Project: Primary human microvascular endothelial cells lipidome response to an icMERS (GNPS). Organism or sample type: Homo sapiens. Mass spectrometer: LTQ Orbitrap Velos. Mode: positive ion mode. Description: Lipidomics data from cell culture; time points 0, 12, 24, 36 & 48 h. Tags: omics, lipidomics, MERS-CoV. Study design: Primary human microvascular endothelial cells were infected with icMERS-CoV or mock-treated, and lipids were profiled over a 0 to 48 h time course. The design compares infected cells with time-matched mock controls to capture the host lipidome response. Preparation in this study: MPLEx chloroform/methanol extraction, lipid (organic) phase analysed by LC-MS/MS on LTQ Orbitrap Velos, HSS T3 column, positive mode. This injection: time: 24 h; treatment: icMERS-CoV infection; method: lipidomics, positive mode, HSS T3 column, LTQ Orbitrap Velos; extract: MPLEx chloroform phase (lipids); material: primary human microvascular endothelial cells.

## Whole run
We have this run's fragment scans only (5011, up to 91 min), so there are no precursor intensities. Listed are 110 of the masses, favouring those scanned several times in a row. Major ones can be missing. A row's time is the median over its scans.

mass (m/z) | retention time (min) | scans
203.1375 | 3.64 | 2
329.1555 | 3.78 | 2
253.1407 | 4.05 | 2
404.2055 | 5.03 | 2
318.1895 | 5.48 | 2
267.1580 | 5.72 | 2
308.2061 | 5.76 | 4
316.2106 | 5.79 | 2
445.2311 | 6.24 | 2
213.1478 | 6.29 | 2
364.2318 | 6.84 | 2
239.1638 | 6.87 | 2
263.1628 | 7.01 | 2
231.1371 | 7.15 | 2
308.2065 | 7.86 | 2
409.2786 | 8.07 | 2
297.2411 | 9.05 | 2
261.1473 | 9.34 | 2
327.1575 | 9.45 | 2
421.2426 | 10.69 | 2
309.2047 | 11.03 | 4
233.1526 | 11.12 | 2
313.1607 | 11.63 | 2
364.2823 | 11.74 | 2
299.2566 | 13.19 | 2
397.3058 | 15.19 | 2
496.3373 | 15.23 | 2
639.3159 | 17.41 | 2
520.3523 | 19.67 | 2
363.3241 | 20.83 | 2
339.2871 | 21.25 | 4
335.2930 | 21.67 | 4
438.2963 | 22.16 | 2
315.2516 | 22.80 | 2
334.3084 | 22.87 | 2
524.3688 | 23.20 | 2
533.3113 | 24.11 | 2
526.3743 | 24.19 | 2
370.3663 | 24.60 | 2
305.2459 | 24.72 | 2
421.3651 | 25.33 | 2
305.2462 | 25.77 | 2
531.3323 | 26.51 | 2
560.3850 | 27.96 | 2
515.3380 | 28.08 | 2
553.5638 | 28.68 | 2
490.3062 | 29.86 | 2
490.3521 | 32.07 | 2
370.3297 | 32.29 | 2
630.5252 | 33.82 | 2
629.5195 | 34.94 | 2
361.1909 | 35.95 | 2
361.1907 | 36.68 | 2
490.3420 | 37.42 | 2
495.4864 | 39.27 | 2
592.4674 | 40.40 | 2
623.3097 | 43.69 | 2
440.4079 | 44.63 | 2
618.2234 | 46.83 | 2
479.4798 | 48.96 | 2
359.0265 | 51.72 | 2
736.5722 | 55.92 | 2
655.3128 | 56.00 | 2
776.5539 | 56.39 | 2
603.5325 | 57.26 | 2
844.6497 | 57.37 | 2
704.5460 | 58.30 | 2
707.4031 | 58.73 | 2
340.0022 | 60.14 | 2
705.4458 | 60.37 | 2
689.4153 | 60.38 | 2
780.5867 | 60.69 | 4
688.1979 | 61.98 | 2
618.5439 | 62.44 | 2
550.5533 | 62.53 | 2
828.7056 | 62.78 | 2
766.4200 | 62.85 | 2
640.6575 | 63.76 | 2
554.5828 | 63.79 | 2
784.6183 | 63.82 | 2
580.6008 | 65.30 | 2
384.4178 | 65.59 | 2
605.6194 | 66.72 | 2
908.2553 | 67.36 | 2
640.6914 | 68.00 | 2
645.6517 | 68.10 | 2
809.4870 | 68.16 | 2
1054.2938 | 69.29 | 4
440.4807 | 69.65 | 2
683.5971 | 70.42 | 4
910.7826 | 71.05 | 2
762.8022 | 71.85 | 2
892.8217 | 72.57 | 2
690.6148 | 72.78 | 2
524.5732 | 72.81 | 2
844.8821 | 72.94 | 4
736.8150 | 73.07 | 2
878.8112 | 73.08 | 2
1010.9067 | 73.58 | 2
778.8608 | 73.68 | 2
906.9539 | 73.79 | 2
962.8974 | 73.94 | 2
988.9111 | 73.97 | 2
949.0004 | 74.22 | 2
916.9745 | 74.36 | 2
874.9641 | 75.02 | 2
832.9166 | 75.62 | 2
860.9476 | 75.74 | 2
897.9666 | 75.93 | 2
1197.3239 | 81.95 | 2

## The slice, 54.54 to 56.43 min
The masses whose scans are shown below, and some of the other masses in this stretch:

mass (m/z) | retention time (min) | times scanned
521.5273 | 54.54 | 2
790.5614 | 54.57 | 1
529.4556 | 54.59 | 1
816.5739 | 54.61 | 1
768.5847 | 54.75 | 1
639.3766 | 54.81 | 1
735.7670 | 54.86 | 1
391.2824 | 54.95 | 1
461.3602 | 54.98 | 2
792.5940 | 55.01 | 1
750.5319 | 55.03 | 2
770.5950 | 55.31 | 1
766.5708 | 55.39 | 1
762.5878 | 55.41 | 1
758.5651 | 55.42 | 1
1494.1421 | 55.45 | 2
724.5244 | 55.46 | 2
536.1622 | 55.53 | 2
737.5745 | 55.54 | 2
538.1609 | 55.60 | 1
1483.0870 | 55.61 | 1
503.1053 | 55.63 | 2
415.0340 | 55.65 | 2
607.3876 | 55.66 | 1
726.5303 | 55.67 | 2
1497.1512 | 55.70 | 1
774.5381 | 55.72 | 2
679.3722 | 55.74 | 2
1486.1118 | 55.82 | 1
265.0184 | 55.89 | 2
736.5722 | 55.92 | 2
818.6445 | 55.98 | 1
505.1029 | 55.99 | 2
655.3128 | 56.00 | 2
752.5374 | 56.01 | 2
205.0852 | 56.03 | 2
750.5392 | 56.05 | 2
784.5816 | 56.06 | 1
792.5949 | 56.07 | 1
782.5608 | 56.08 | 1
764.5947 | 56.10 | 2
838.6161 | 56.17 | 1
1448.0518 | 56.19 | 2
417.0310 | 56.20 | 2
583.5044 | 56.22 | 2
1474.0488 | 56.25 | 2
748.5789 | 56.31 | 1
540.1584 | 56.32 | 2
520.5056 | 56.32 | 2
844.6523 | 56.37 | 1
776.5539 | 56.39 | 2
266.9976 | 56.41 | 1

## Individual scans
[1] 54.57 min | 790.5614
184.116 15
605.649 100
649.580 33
Tentative composition C44H80NNaO7P+. What was isolated is the M+2 isotope of that ion.

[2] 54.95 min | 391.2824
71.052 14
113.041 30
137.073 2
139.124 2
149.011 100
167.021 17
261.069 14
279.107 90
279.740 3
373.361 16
Composition C24H39O4+; not identified further. This scan alone may not settle the call. Some main peaks are unassigned, so the spectrum may be mixed.

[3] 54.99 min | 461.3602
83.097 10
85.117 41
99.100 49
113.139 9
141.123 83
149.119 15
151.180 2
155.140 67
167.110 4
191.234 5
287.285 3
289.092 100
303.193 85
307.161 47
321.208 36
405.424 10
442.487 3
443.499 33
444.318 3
Tentative composition C29H49O4+. Some main peaks are unassigned, so the spectrum may be mixed.

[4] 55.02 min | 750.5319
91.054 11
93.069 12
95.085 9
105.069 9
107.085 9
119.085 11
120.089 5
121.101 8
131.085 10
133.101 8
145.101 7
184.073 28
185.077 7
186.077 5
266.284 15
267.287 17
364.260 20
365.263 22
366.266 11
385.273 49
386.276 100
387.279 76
Small ions: 145.101 C11H13+, 133.101 C10H13+, 131.085 C10H11+, 121.101 C9H13+, 119.085 C9H11+, 107.085 C8H11+, 105.069 C8H9+, 95.085 C7H11+, 93.069 C7H9+, 91.054 C7H7+.

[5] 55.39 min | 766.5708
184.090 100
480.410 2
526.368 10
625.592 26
Tentative composition C44H81NO7P+.

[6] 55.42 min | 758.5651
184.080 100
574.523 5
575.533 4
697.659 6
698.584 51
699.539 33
Tentative composition C42H81NO8P+. This scan alone may not settle the call. Some main peaks are unassigned, so the spectrum may be mixed.

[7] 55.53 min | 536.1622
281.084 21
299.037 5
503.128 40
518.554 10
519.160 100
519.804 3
Likely siloxane background ion. This scan alone may not settle the call.

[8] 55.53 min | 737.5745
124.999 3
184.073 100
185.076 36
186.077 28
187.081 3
Tentative composition C39H82N2O8P+. This scan alone may not settle the call.
Fragment ions:
184.073 C5H15NO4P+

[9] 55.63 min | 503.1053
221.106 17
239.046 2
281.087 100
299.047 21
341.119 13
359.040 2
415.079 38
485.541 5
Likely siloxane background ion. This scan alone may not settle the call.

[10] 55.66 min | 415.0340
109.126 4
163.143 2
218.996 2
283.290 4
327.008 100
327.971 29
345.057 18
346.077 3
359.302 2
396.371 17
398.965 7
Likely inorganic or metal-containing ion. This scan alone may not settle the call.

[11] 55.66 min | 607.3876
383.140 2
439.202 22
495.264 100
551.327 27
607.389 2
Likely formula C38H55O4P ([M+H]+, ion C38H56O4P+).
Structure candidates for C38H55O4P [M+H]+, most likely first:
16% CC(C)(C)c1ccc(OP(=O)(Oc2ccc(C(C)(C)C)cc2C(C)(C)C)Oc2ccc(C(C)(C)C)cc2C(C)(C)C)cc1 (in silico)
4% (2-tert-butylphenyl) bis(2,4-ditert-butylphenyl) phosphate, CC(C)(C)c1ccc(OP(=O)(Oc2ccccc2C(C)(C)C)Oc2ccc(C(C)(C)C)cc2C(C)(C)C)c(C(C)(C)C)c1
80% none of these
Fragment ions:
607.389 precursor
551.327 C34H48O4P+ loss of C4H8
495.264 C30H40O4P+ loss of C8H16
439.202 C26H32O4P+ loss of C12H24

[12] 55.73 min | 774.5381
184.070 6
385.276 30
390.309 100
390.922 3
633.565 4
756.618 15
Composition C45H77NO7P+; not identified further. This scan alone may not settle the call. Some main peaks are unassigned, so the spectrum may be mixed.

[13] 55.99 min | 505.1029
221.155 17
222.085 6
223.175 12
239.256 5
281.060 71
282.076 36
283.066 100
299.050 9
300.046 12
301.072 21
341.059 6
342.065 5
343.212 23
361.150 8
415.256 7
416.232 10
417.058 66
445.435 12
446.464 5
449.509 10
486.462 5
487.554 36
Likely siloxane background ion. This scan alone may not settle the call.

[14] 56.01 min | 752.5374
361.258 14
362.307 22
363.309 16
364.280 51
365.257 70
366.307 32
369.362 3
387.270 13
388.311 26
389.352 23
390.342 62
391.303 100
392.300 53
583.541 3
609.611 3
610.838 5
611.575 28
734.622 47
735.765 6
Tentative composition C43H77NO7P+. What was isolated is the M+2 isotope of that ion.

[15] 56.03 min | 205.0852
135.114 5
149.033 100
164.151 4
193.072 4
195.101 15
Tentative composition C12H13O3+. This scan alone may not settle the call. Some main peaks are unassigned, so the spectrum may be mixed.

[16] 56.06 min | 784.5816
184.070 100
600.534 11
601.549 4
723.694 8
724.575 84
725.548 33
Tentative composition C44H83NO8P+. Class: Glycerophospholipids.
Fragment ions:
725.548 C42H78O7P+ loss of C2H5NO
724.575 C43H81O6P+•
600.534 C39H70NO3+ loss of C5H13O5P

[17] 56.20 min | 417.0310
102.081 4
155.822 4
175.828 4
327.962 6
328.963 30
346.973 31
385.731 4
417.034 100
Likely inorganic or metal-containing ion. This scan alone may not settle the call.

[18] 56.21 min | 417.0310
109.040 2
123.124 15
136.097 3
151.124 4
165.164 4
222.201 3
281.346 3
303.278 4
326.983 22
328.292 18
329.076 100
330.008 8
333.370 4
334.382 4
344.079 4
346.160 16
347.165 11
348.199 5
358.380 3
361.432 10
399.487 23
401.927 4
Likely inorganic or metal-containing ion. This scan alone may not settle the call.

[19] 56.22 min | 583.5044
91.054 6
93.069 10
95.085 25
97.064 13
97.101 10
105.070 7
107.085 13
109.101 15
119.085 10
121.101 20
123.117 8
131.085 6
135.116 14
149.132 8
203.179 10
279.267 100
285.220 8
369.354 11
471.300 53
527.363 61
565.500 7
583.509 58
Small ions: 149.132 C11H17+, 135.116 C10H15+, 131.085 C10H11+, 123.117 C9H15+, 121.101 C9H13+, 119.085 C9H11+, 109.101 C8H13+, 107.085 C8H11+, 105.070 C8H9+, 97.101 C7H13+, 97.064 C6H9O+, 95.085 C7H11+, 93.069 C7H9+, 91.054 C7H7+.

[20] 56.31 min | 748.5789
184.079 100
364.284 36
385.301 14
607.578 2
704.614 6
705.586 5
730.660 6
Tentative composition C41H83NO8P+. This scan alone may not settle the call. Some main peaks are unassigned, so the spectrum may be mixed.

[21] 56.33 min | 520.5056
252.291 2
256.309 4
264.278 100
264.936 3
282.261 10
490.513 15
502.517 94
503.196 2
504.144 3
Composition C34H66NO2+; not identified further. This scan alone may not settle the call. Some main peaks are unassigned, so the spectrum may be mixed.

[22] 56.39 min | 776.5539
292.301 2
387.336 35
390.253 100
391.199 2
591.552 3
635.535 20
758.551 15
Likely formula C45H78NO7P ([M+H]+, ion C45H79NO7P+). This scan alone may not settle the call.

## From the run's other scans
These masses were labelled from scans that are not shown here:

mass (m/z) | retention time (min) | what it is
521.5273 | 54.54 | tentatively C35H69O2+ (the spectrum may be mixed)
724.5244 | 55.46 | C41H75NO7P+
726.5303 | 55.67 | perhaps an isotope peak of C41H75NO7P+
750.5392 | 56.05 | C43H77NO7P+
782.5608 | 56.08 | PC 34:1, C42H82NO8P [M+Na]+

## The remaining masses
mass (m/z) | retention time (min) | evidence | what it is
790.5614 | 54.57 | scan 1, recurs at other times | perhaps an isotope peak of C44H80NNaO7P+ (perhaps background, or a peak's tail)
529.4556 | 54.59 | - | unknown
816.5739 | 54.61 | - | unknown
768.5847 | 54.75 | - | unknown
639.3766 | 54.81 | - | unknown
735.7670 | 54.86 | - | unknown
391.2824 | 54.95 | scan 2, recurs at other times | probably C24H39O4+ (the spectrum may be mixed) (perhaps background, or a peak's tail)
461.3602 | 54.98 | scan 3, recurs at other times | tentatively C29H49O4+ (the spectrum may be mixed) (perhaps background, or a peak's tail)
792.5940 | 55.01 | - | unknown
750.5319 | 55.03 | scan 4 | unknown
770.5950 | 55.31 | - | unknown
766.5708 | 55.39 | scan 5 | tentatively C44H81NO7P+
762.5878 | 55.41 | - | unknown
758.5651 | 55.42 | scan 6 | tentatively C42H81NO8P+ (the spectrum may be mixed)
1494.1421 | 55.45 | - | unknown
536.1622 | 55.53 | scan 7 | probably a siloxane background ion
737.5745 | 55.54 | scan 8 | tentatively C39H82N2O8P+
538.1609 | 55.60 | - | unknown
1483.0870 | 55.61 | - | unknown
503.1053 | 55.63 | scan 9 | probably a siloxane background ion
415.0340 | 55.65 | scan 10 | probably an inorganic or metal-containing ion
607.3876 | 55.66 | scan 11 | probably C38H55O4P [M+H]+
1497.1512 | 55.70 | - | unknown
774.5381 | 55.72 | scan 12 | probably C45H77NO7P+ (the spectrum may be mixed)
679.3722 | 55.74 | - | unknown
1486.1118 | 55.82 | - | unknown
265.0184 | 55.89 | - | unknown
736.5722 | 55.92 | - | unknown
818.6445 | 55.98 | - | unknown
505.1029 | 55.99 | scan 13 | probably a siloxane background ion
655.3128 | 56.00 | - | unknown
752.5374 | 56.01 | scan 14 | perhaps an isotope peak of C43H77NO7P+
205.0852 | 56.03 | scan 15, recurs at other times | tentatively C12H13O3+ (the spectrum may be mixed) (perhaps background, or a peak's tail)
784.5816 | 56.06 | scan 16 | tentatively C44H83NO8P+
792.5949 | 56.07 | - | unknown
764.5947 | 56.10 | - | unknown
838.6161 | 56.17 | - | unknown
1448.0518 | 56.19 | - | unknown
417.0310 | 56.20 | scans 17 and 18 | probably an inorganic or metal-containing ion
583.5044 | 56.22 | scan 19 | unknown
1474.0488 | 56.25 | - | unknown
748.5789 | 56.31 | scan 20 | tentatively C41H83NO8P+ (the spectrum may be mixed)
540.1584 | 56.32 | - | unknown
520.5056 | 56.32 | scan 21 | probably C34H66NO2+ (the spectrum may be mixed)
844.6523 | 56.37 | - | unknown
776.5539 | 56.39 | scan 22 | probably C45H78NO7P [M+H]+
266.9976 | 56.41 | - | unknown